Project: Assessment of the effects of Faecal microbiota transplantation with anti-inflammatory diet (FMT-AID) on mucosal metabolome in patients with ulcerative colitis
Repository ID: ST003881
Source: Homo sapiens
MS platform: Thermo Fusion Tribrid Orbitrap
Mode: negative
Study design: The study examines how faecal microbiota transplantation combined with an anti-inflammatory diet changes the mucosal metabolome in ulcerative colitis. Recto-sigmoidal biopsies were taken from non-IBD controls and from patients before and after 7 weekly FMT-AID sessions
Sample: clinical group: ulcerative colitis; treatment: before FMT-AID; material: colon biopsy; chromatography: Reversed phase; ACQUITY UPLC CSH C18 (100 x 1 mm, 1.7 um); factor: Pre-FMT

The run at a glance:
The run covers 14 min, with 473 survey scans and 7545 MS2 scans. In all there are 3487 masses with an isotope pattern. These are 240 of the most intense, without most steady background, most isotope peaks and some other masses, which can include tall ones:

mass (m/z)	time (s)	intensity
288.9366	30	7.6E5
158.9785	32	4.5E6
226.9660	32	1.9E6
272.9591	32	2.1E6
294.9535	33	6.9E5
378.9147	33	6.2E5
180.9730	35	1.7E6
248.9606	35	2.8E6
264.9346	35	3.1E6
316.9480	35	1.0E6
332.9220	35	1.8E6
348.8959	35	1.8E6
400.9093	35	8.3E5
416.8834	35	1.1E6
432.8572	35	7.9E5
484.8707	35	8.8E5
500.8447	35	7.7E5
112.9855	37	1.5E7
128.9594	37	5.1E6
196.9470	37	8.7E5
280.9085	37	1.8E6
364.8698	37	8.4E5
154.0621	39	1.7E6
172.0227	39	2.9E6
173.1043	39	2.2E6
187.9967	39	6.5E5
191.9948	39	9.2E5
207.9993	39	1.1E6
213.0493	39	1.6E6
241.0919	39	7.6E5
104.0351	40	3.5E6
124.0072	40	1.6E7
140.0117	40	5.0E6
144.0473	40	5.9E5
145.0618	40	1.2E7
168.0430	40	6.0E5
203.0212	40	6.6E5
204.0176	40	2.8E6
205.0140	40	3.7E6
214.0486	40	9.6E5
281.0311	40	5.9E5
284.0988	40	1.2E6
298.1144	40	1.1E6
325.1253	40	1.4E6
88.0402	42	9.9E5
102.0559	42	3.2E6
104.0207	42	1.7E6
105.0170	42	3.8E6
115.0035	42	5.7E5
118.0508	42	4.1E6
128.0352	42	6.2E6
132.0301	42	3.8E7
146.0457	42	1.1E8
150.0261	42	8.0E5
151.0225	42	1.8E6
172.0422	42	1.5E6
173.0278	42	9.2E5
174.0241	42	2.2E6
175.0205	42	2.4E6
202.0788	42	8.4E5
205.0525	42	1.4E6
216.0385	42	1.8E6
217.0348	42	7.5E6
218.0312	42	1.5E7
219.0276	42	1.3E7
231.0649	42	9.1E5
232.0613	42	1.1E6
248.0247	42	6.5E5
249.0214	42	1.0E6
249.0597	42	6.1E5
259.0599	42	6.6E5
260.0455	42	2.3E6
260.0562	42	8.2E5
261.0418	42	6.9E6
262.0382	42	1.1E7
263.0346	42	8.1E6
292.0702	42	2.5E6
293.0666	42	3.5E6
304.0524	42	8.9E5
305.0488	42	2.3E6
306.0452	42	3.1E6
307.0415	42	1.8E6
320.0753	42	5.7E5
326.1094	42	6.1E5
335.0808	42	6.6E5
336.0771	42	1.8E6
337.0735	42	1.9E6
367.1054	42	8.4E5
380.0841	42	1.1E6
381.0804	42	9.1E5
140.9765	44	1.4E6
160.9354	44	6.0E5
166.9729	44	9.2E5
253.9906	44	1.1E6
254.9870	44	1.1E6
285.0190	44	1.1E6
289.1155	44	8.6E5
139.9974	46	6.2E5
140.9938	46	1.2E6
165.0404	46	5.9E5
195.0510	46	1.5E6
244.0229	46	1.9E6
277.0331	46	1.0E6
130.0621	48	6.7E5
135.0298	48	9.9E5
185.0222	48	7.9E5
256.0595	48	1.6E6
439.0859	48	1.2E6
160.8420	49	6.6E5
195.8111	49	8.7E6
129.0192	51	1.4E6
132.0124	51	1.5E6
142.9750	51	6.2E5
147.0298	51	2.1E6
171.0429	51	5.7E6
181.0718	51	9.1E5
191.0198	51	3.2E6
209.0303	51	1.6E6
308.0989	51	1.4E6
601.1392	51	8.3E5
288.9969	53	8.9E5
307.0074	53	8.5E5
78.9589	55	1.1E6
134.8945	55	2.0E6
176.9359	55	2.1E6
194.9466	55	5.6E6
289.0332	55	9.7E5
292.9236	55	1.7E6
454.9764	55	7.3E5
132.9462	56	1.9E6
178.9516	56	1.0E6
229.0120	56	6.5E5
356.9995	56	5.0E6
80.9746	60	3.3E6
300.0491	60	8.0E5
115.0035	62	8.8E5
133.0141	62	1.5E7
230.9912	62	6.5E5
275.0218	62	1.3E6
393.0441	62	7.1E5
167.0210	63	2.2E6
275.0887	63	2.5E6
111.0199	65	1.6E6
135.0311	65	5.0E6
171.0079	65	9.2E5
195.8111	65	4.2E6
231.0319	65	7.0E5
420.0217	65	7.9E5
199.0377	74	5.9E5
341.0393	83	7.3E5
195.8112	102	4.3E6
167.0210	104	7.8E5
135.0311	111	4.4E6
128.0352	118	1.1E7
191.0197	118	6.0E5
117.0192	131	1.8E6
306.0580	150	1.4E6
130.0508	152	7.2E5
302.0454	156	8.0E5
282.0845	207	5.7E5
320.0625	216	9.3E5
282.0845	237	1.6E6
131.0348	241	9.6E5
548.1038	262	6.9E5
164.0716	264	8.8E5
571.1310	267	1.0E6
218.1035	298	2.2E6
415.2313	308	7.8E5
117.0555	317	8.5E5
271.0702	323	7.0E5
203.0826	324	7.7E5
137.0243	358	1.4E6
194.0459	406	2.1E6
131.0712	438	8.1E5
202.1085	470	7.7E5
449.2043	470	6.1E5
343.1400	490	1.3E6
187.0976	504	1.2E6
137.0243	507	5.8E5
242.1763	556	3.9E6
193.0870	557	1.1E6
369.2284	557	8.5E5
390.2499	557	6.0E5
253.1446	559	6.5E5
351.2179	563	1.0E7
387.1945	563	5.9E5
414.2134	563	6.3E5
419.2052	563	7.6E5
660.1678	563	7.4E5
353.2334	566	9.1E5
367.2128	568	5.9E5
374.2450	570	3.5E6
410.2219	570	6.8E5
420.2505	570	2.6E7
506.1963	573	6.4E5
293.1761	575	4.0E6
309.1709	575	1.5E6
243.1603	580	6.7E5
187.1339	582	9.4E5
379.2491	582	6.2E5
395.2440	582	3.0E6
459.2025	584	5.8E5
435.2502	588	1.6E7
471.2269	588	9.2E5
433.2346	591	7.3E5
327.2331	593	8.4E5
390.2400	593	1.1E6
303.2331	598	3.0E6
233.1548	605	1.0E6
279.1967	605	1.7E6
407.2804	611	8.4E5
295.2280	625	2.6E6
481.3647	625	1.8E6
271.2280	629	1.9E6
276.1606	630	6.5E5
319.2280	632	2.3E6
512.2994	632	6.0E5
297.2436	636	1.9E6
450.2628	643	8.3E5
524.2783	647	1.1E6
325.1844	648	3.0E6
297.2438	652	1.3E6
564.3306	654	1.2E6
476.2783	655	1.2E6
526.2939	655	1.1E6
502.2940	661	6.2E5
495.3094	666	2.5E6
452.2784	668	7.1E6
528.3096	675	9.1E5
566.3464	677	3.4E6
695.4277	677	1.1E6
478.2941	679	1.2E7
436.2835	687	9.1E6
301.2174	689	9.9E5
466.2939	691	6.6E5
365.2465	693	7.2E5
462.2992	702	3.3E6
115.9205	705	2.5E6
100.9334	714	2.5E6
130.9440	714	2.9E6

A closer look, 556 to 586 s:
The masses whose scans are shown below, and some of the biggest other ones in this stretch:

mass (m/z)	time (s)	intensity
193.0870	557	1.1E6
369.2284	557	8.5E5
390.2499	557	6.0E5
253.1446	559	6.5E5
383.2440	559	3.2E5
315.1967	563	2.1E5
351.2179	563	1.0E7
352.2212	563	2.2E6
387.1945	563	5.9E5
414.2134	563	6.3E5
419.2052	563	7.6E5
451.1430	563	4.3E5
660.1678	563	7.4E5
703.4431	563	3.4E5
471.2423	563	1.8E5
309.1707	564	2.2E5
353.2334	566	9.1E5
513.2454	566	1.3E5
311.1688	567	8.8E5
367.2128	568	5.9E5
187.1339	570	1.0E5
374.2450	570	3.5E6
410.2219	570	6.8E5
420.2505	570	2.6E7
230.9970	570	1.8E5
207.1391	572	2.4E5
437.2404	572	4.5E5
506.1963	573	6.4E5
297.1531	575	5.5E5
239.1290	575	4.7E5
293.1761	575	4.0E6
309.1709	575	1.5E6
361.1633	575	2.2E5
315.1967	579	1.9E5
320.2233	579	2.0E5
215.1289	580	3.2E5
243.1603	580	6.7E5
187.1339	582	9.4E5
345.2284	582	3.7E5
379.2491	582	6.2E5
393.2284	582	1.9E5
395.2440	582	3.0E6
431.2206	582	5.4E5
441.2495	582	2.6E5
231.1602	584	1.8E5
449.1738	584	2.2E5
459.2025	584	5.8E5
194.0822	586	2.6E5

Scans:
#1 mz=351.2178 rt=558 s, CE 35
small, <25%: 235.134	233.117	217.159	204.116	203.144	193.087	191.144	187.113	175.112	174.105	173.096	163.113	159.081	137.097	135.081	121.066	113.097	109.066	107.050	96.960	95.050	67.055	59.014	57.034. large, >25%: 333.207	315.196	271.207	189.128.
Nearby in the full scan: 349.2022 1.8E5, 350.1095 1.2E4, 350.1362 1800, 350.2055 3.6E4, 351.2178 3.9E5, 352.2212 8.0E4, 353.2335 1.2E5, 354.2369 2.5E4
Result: [M-H]- of Prostaglandin E2 (C20H32O5); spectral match. CCCCCC(O)C=CC1C(O)CC(=O)C1CC=CCCCC(=O)O Alternative with the same formula: prostaglandin h2 (CCCCCC(O)C=CC1C2CC(OO2)C1CC=CCCCC(=O)O).
Assigned peaks: 57.034 C3H5O- | 59.014 C2H3O2- | 67.055 C5H7- | 95.050 C6H7O- | 107.050 C7H7O- | 109.066 C7H9O- | 113.097 C7H13O- | 121.066 C8H9O- | 135.081 C9H11O- | 159.081 C11H11O- (C9H20O4 lost) | 163.113 C11H15O- (C9H16O4 lost) | 173.096 C12H13O- (C8H18O4 lost) | 175.112 C12H15O- (C8H16O4 lost) | 187.113 C13H15O- (C7H16O4 lost) | 189.128 C13H17O- (C7H14O4 lost) | 191.144 C13H19O- (C7H12O4 lost) | 217.159 C15H21O- (C5H10O4 lost) | 233.117 C14H17O3- (C6H14O2 lost) | 235.134 C14H19O3- (C6H12O2 lost) | 271.207 C19H27O- (CH4O4 lost) | 315.196 C20H27O3- (2 H2O lost) | 333.207 C20H29O4- (H2O lost)

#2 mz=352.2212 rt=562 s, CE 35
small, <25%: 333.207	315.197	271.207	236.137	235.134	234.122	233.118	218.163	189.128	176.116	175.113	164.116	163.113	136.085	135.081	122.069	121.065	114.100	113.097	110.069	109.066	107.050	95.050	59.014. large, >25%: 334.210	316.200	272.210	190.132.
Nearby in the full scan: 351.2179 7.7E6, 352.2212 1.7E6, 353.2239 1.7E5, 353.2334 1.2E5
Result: Ion formula C20H31O5-; adduct and structure open. The selected precursor is its M+1 isotope peak.

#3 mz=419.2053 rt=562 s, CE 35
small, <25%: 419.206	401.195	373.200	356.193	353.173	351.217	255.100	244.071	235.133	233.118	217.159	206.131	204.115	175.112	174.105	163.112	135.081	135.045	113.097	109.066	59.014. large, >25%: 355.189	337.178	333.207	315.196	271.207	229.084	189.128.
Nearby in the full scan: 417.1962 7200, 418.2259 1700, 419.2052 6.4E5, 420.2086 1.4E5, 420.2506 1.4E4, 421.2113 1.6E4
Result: Appears at about the same time as scan 1, and the two masses fit one molecule, C20H32O5, as [M-H]- there and [M-H+HCOONa]- here. [M-H+HCOONa]- of C20H32O5; a weak lead is Prostaglandin E2, CCCCCC(O)C=CC1C(O)CC(=O)C1CC=CCCCC(=O)O or something close to it. Another ion of the same compound would help confirm this. Confidence 0.54.
Assigned peaks: 109.066 C7H9O- | 113.097 C7H13O- | 135.081 C9H11O- | 175.112 C12H15O- | 189.128 C13H17O- | 229.084 C12H14NaO3- (C9H18O4 lost) | 233.118 C14H17O3- (C7H15NaO4 lost) | 235.133 C14H19O3- (C7H13NaO4 lost) | 271.207 C19H27O- (C2H5NaO6 lost) | 315.196 C20H27O3- | 333.207 C20H29O4- (CH3NaO3 lost) | 351.217 C20H31O5- (CHNaO2 lost) | 355.189 C20H28NaO4- (CH2O2 + H2O lost) | 419.206 C21H32NaO7- precursor

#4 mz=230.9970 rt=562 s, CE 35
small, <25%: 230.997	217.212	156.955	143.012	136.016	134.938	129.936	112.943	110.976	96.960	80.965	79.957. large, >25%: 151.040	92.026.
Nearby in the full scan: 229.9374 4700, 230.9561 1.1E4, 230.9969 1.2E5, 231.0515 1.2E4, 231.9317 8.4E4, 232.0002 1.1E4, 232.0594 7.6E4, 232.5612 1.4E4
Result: C8H7O6S-; most likely C8H8O6S as [M-H]-. No structure assigned. Confidence 0.99.
Assigned peaks: 92.026 C6H4O-• | 96.960 HO4S- (C8H6O2 lost) | 136.016 C7H4O3-• | 151.040 C8H7O3- (SO3 lost) | 230.997 C8H7O6S- precursor
Ranked candidates for C8H8O6S [M-H]-: methyl-4-hydroxybenzoate O-sulfate, COC(=O)c1ccc(OS(=O)(=O)O)cc1 49% | Vanillin-4-sulfate, COc1cc(C=O)ccc1OS(=O)(=O)O 4% | COC(=O)c1cccc(OS(=O)(=O)O)c1 (in silico) 3% | none of these 44%

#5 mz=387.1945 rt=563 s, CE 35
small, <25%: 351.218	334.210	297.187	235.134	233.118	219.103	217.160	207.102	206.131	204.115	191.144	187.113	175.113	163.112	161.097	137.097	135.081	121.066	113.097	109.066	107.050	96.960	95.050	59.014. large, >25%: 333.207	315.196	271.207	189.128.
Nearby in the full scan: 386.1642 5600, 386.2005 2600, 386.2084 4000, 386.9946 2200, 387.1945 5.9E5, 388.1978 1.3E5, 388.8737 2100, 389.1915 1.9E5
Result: Comes out with scan 1, and the two masses fit one molecule, C20H32O5, as [M-H]- there and [M+Cl]- here. Likely Prostaglandin E2, CCCCCC(O)C=CC1C(O)CC(=O)C1CC=CCCCC(=O)O or a close isomer (C20H32O5, [M+Cl]-). Confidence 0.82. Likely class: Fatty Acyls.
Assigned peaks: 109.066 C7H9O- | 113.097 C7H13O- | 175.113 C12H15O- | 189.128 C13H17O- (C7H15ClO4 lost) | 207.102 C12H15O3- (C8H17ClO2 lost) | 235.134 C14H19O3- (C6H13ClO2 lost) | 271.207 C19H27O- | 315.196 C20H27O3- | 333.207 C20H29O4- | 351.218 C20H31O5- (HCl lost)
Ranked candidates for C20H32O5 [M+Cl]-: Prostaglandin E2, CCCCCC(O)C=CC1C(O)CC(=O)C1CC=CCCCC(=O)O 45% | Prostaglandin H2, CCCCCC(O)C=CC1C2CC(OO2)C1CC=CCCCC(=O)O 5% | none of these 50%

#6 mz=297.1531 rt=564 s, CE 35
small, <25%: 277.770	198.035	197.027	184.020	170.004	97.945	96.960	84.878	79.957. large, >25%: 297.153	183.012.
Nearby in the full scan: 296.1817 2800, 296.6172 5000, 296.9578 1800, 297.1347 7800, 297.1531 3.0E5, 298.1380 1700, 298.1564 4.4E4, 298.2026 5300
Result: C16H25O3S-; most likely C16H26O3S as [M-H]-. No structure assigned. Confidence 1.00. Likely class: Benzene and substituted derivatives.
Assigned peaks: 183.012 C8H7O3S- (C8H18 lost) | 184.020 C8H8O3S-• | 197.027 C9H9O3S- (C7H16 lost) | 297.153 C16H25O3S- precursor
Ranked candidates for C16H26O3S [M-H]-: 4-decan-3-ylbenzenesulfonic acid, CCCCCCCC(CC)c1ccc(S(=O)(=O)O)cc1 19% | 4-decan-2-ylbenzenesulfonic acid, CCCCCCCCC(C)c1ccc(S(=O)(=O)O)cc1 7% | 4-decylbenzenesulfonic acid, CCCCCCCCCCc1ccc(S(=O)(=O)O)cc1 5% | 4-decan-5-ylbenzenesulfonic acid, CCCCCC(CCCC)c1ccc(S(=O)(=O)O)cc1 4% | C10-LAS, CCCCCCC(CCC)c1ccc(S(=O)(=O)O)cc1 4% | none of these 61%

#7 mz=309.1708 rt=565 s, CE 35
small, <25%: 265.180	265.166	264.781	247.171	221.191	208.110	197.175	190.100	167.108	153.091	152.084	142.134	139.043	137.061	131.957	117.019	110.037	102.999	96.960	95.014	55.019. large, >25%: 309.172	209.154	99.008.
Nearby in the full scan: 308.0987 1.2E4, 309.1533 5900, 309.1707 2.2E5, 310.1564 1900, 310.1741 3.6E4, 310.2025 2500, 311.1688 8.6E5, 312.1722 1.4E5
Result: Ion formula C17H25O5-; adduct and structure open. Confidence 1.00.
Assigned peaks: 55.019 C3H3O- | 95.014 C5H3O2- | 99.008 C4H3O3- | 117.019 C4H5O4- (C13H20O lost) | 137.061 C8H9O2- (C9H16O3 lost) | 152.084 C9H12O2-• | 167.108 C10H15O2- (C7H10O3 lost) | 209.154 C13H21O2- (C4H4O3 lost) | 221.191 C15H25O- (C2O4 lost) | 247.171 C16H23O2- (CH2O3 lost) | 265.180 C16H25O3- (CO2 lost) | 309.172 C17H25O5- precursor

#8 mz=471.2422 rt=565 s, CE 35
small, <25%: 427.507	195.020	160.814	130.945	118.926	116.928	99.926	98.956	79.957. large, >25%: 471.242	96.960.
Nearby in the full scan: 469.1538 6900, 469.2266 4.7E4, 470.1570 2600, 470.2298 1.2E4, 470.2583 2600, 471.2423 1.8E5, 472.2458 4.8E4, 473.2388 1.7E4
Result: C24H39O7S-; most likely C24H40O7S as [M-H]-. No structure assigned. Confidence 0.98.
Assigned peaks: 96.960 HO4S- | 471.242 C24H39O7S- precursor
Ranked candidates for C24H40O7S [M-H]-: CC(CCC(=O)O)C1CCC2C3CCC4CC(OS(=O)(=O)O)CCC4(C)C3CC(O)C12C 13% | 3-Ketopetromyzonol sulfate, CC(CCCOS(=O)(=O)O)C1CCC2C3C(O)CC4CC(=O)CCC4(C)C3CC(O)C12C 8% | deoxycholic acid 12-sulfate, CC(CCC(=O)O)C1CCC2C3CCC4CC(O)CCC4(C)C3CC(OS(=O)(=O)O)C12C 7% | Chenodeoxycholic acid sulfate, CC(CCC(=O)O)C1CCC2C3C(OS(=O)(=O)O)CC4CC(O)CCC4(C)C3CCC12C 5% | Ursodeoxycholic acid 3-sulfate, CC(CCC(=O)O)C1CCC2C3C(O)CC4CC(OS(=O)(=O)O)CCC4(C)C3CCC12C 5% | none of these 62%

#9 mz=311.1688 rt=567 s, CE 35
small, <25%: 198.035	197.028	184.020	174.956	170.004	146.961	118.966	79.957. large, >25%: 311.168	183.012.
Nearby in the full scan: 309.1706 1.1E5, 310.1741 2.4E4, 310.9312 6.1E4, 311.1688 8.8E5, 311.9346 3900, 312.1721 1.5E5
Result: Ion formula C17H27O3S-; adduct and structure open. Confidence 1.00.
Assigned peaks: 183.012 C8H7O3S- (C9H20 lost) | 184.020 C8H8O3S-• | 311.168 C17H27O3S- precursor

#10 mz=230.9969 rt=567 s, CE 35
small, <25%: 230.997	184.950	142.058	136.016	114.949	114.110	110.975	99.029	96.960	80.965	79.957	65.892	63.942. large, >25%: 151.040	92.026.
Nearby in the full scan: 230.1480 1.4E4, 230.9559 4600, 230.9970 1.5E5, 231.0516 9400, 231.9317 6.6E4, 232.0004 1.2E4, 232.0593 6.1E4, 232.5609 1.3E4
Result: C8H7O6S-; most likely C8H8O6S as [M-H]-. No structure assigned. Confidence 0.99.
Assigned peaks: 92.026 C6H4O-• | 136.016 C7H4O3-• | 151.040 C8H7O3- (SO3 lost) | 230.997 C8H7O6S- precursor
Ranked candidates for C8H8O6S [M-H]-: methyl-4-hydroxybenzoate O-sulfate, COC(=O)c1ccc(OS(=O)(=O)O)cc1 49% | Vanillin-4-sulfate, COc1cc(C=O)ccc1OS(=O)(=O)O 4% | COC(=O)c1cccc(OS(=O)(=O)O)c1 (in silico) 3% | none of these 44%

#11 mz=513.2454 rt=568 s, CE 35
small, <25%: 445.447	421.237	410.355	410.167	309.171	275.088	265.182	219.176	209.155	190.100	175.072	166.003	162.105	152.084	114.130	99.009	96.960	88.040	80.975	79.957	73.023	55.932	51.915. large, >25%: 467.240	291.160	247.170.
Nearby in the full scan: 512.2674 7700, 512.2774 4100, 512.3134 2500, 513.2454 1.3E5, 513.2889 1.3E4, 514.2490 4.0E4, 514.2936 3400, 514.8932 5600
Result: Best ion formula, uncertain: C24H37N2O10-. Confidence 0.51.
Assigned peaks: 88.040 C3H6NO2- | 99.009 C4H3O3- | 152.084 C9H12O2-• | 175.072 C6H11N2O4- | 190.100 C12H14O2-• | 209.155 C13H21O2- | 219.176 C15H23O- | 247.170 C16H23O2- | 291.160 C17H23O4- | 309.171 C17H25O5- | 467.240 C23H35N2O8- (CH2O2 lost)

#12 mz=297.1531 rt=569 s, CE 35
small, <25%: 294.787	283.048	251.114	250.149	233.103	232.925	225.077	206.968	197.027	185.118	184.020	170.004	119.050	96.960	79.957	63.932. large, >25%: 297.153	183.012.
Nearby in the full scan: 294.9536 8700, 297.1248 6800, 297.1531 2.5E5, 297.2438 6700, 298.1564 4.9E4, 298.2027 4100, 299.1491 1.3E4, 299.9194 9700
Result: C16H25O3S-; most likely C16H26O3S as [M-H]-. No structure assigned. Confidence 0.97. Likely class: Benzene and substituted derivatives.
Assigned peaks: 183.012 C8H7O3S- (C8H18 lost) | 184.020 C8H8O3S-• | 197.027 C9H9O3S- (C7H16 lost) | 297.153 C16H25O3S- precursor
Ranked candidates for C16H26O3S [M-H]-: 4-decan-3-ylbenzenesulfonic acid, CCCCCCCC(CC)c1ccc(S(=O)(=O)O)cc1 18% | 4-decan-2-ylbenzenesulfonic acid, CCCCCCCCC(C)c1ccc(S(=O)(=O)O)cc1 7% | 4-decylbenzenesulfonic acid, CCCCCCCCCCc1ccc(S(=O)(=O)O)cc1 5% | 4-decan-5-ylbenzenesulfonic acid, CCCCCC(CCCC)c1ccc(S(=O)(=O)O)cc1 4% | C10-LAS, CCCCCCC(CCC)c1ccc(S(=O)(=O)O)cc1 4% | none of these 62%

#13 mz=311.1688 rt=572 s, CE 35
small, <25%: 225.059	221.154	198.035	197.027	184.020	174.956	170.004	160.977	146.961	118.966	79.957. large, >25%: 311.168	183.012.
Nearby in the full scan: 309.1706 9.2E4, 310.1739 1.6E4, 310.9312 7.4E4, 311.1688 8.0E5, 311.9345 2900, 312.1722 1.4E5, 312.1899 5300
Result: Ion formula C17H27O3S-; adduct and structure open. Confidence 1.00.
Assigned peaks: 183.012 C8H7O3S- (C9H20 lost) | 184.020 C8H8O3S-• | 197.027 C9H9O3S- (C8H18 lost) | 311.168 C17H27O3S- precursor

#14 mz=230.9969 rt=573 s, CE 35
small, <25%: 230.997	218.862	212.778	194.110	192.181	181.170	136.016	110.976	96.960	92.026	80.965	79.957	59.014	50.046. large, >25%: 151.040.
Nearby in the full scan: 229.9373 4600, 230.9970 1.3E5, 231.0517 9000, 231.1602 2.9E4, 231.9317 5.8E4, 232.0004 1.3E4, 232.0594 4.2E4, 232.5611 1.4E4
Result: C8H7O6S-; most likely C8H8O6S as [M-H]-. No structure assigned. Confidence 0.98.
Assigned peaks: 59.014 C2H3O2- (C6H4O4S lost) | 92.026 C6H4O-• | 96.960 HO4S- (C8H6O2 lost) | 136.016 C7H4O3-• | 151.040 C8H7O3- (SO3 lost) | 230.997 C8H7O6S- precursor
Ranked candidates for C8H8O6S [M-H]-: methyl-4-hydroxybenzoate O-sulfate, COC(=O)c1ccc(OS(=O)(=O)O)cc1 49% | Vanillin-4-sulfate, COc1cc(C=O)ccc1OS(=O)(=O)O 4% | COC(=O)c1cccc(OS(=O)(=O)O)c1 (in silico) 3% | none of these 44%

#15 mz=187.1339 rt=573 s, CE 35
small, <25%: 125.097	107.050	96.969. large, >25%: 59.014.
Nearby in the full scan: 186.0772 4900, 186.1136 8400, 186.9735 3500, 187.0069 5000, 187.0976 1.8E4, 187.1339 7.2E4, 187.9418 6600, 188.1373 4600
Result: Ion formula C10H19O3-; adduct and structure open. Confidence 0.99.
Assigned peaks: 59.014 C2H3O2- (C8H16O lost) | 107.050 C7H7O- | 125.097 C8H13O- (C2H6O2 lost)

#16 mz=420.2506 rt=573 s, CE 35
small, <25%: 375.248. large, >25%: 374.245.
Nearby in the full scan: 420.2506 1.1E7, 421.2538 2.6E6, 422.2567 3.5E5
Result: Ion formula C22H34N3O5-; adduct and structure open. Confidence 0.98.
Assigned peaks: 374.245 C21H32N3O3- (CH2O2 lost)

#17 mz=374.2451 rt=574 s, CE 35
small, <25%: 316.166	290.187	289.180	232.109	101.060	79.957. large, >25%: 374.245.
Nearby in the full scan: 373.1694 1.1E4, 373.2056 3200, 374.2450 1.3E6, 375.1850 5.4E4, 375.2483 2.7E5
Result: Elutes with scan 16, and together they fit one molecule, C21H33N3O3, as [M+HCOO]- there and [M-H]- here. So this ion is probably C21H32N3O3-.
Assigned peaks: 101.060 C5H9O2- | 232.109 C12H14N3O2- (C9H18O lost) | 289.180 C18H25O3- (C3H7N3 lost) | 290.187 C16H24N3O2- (C5H8O lost) | 316.166 C17H22N3O3- (C4H10 lost) | 374.245 C21H32N3O3- precursor

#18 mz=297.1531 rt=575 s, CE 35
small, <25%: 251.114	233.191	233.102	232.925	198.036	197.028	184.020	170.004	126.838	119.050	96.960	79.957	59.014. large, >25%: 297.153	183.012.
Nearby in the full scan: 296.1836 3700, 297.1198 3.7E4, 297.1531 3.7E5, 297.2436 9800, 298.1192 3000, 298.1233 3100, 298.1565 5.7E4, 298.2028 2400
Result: Ion formula C16H25O3S-; adduct and structure open. Confidence 1.00.
Assigned peaks: 183.012 C8H7O3S- (C8H18 lost) | 184.020 C8H8O3S-• | 197.028 C9H9O3S- (C7H16 lost) | 297.153 C16H25O3S- precursor

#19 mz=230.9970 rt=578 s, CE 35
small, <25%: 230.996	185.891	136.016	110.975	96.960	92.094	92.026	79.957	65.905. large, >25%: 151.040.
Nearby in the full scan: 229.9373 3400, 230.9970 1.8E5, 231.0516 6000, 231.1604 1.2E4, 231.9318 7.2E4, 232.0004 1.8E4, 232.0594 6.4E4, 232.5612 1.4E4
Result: C8H7O6S-; most likely C8H8O6S as [M-H]-. No structure assigned. Confidence 1.00.
Assigned peaks: 92.026 C6H4O-• | 136.016 C7H4O3-• | 151.040 C8H7O3- (SO3 lost) | 230.996 C8H7O6S- precursor
Ranked candidates for C8H8O6S [M-H]-: methyl-4-hydroxybenzoate O-sulfate, COC(=O)c1ccc(OS(=O)(=O)O)cc1 49% | Vanillin-4-sulfate, COc1cc(C=O)ccc1OS(=O)(=O)O 4% | COC(=O)c1cccc(OS(=O)(=O)O)c1 (in silico) 3% | none of these 44%

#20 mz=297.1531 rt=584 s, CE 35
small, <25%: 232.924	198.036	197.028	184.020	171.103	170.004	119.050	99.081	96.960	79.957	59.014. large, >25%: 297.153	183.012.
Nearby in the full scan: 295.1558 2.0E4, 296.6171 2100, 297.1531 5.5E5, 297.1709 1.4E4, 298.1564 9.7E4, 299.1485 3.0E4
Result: Ion formula C16H25O3S-; adduct and structure open. Confidence 1.00.
Assigned peaks: 171.103 C9H15O3- (C7H10S lost) | 183.012 C8H7O3S- (C8H18 lost) | 184.020 C8H8O3S-• | 297.153 C16H25O3S- precursor

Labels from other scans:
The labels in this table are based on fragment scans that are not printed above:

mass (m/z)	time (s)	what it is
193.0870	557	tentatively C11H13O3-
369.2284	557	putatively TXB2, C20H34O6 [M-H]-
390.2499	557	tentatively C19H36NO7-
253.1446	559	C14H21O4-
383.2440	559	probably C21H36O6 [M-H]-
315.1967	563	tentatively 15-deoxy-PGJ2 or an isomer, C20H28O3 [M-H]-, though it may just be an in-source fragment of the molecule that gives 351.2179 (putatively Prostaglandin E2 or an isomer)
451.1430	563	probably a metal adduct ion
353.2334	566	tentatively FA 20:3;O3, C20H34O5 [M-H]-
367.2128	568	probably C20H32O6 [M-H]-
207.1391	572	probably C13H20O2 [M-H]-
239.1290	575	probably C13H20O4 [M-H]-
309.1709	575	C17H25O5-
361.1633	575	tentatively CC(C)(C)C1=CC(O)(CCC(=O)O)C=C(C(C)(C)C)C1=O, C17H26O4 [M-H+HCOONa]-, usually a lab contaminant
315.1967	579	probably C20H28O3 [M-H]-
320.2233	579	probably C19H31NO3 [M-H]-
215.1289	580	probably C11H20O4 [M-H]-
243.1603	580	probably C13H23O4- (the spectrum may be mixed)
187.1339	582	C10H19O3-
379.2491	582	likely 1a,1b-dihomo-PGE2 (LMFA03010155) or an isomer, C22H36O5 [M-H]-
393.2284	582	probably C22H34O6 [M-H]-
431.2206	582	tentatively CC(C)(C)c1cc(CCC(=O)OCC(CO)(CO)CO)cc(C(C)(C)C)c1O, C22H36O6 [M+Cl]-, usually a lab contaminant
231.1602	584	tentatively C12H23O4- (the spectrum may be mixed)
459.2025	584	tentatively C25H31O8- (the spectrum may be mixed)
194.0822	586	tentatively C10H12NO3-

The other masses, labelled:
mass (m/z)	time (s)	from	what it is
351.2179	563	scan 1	putatively Prostaglandin E2 or an isomer, C20H32O5 [M-H]-
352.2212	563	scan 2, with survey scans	probably an isotope peak of 351.2179
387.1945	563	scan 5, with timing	probably [M+Cl]- of the molecule that gives 351.2179 (putatively Prostaglandin E2 or an isomer)
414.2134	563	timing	probably [M+NO3]- of the molecule that gives 351.2179 (putatively Prostaglandin E2 or an isomer)
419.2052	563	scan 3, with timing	probably [M-H+HCOONa]- of the molecule that gives 351.2179 (putatively Prostaglandin E2 or an isomer)
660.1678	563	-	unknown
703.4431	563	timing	probably [2M-H]- of the molecule that gives 351.2179 (putatively Prostaglandin E2 or an isomer)
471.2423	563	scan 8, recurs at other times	probably C24H40O7S [M-H]- (perhaps background, or a peak's tail)
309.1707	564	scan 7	C17H25O5-
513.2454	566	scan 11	tentatively C24H37N2O10-
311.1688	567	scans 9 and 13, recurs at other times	C17H27O3S- (perhaps background, or a peak's tail)
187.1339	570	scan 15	C10H19O3-
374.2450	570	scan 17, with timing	probably [M-H]- of the molecule that gives 420.2505 (C21H33N3O3)
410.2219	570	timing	probably [M+Cl]- of the molecule that gives 420.2505 (C21H33N3O3)
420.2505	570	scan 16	C22H34N3O5-, which with 374.2450, 410.2219 and 437.2404 fits [M+HCOO]- of C21H33N3O3
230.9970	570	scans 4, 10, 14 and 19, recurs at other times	probably C8H8O6S [M-H]- (perhaps background, or a peak's tail)
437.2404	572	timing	probably [M+NO3]- of the molecule that gives 420.2505 (C21H33N3O3)
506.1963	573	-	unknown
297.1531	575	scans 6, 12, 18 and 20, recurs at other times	probably C16H26O3S [M-H]- (perhaps background, or a peak's tail)
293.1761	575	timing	probably [M-H]- of the molecule that gives 361.1633 (tentatively CC(C)(C)C1=CC(O)(CCC(=O)O)C=C(C(C)(C)C)C1=O), usually a lab contaminant
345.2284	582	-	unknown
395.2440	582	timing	probably [M-H]- of the molecule that gives 431.2206 (C22H36O6), usually a lab contaminant
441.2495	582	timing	probably [M+HCOO]- of the molecule that gives 431.2206 (C22H36O6), usually a lab contaminant
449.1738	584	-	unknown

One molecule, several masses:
- At 563 s, 5 masses probably come from one molecule, putatively Prostaglandin E2 or an isomer (C20H32O5): 351.2179 [M-H]-, 387.1945 [M+Cl]-, 414.2134 [M+NO3]-, 419.2052 [M-H+HCOONa]- and 703.4431 [2M-H]-.
- At 570 s, 4 masses probably come from one molecule, C21H33N3O3: 420.2505 [M+HCOO]-, 374.2450 [M-H]-, 410.2219 [M+Cl]- and 437.2404 [M+NO3]-.
- At 575 s, 2 masses probably come from one molecule, tentatively CC(C)(C)C1=CC(O)(CCC(=O)O)C=C(C(C)(C)C)C1=O (C17H26O4), usually a lab contaminant: 361.1633 [M-H+HCOONa]- and 293.1761 [M-H]-.
- At 582 s, 3 masses probably come from one molecule, tentatively CC(C)(C)c1cc(CCC(=O)OCC(CO)(CO)CO)cc(C(C)(C)C)c1O (C22H36O6), usually a lab contaminant: 431.2206 [M+Cl]-, 395.2440 [M-H]- and 441.2495 [M+HCOO]-.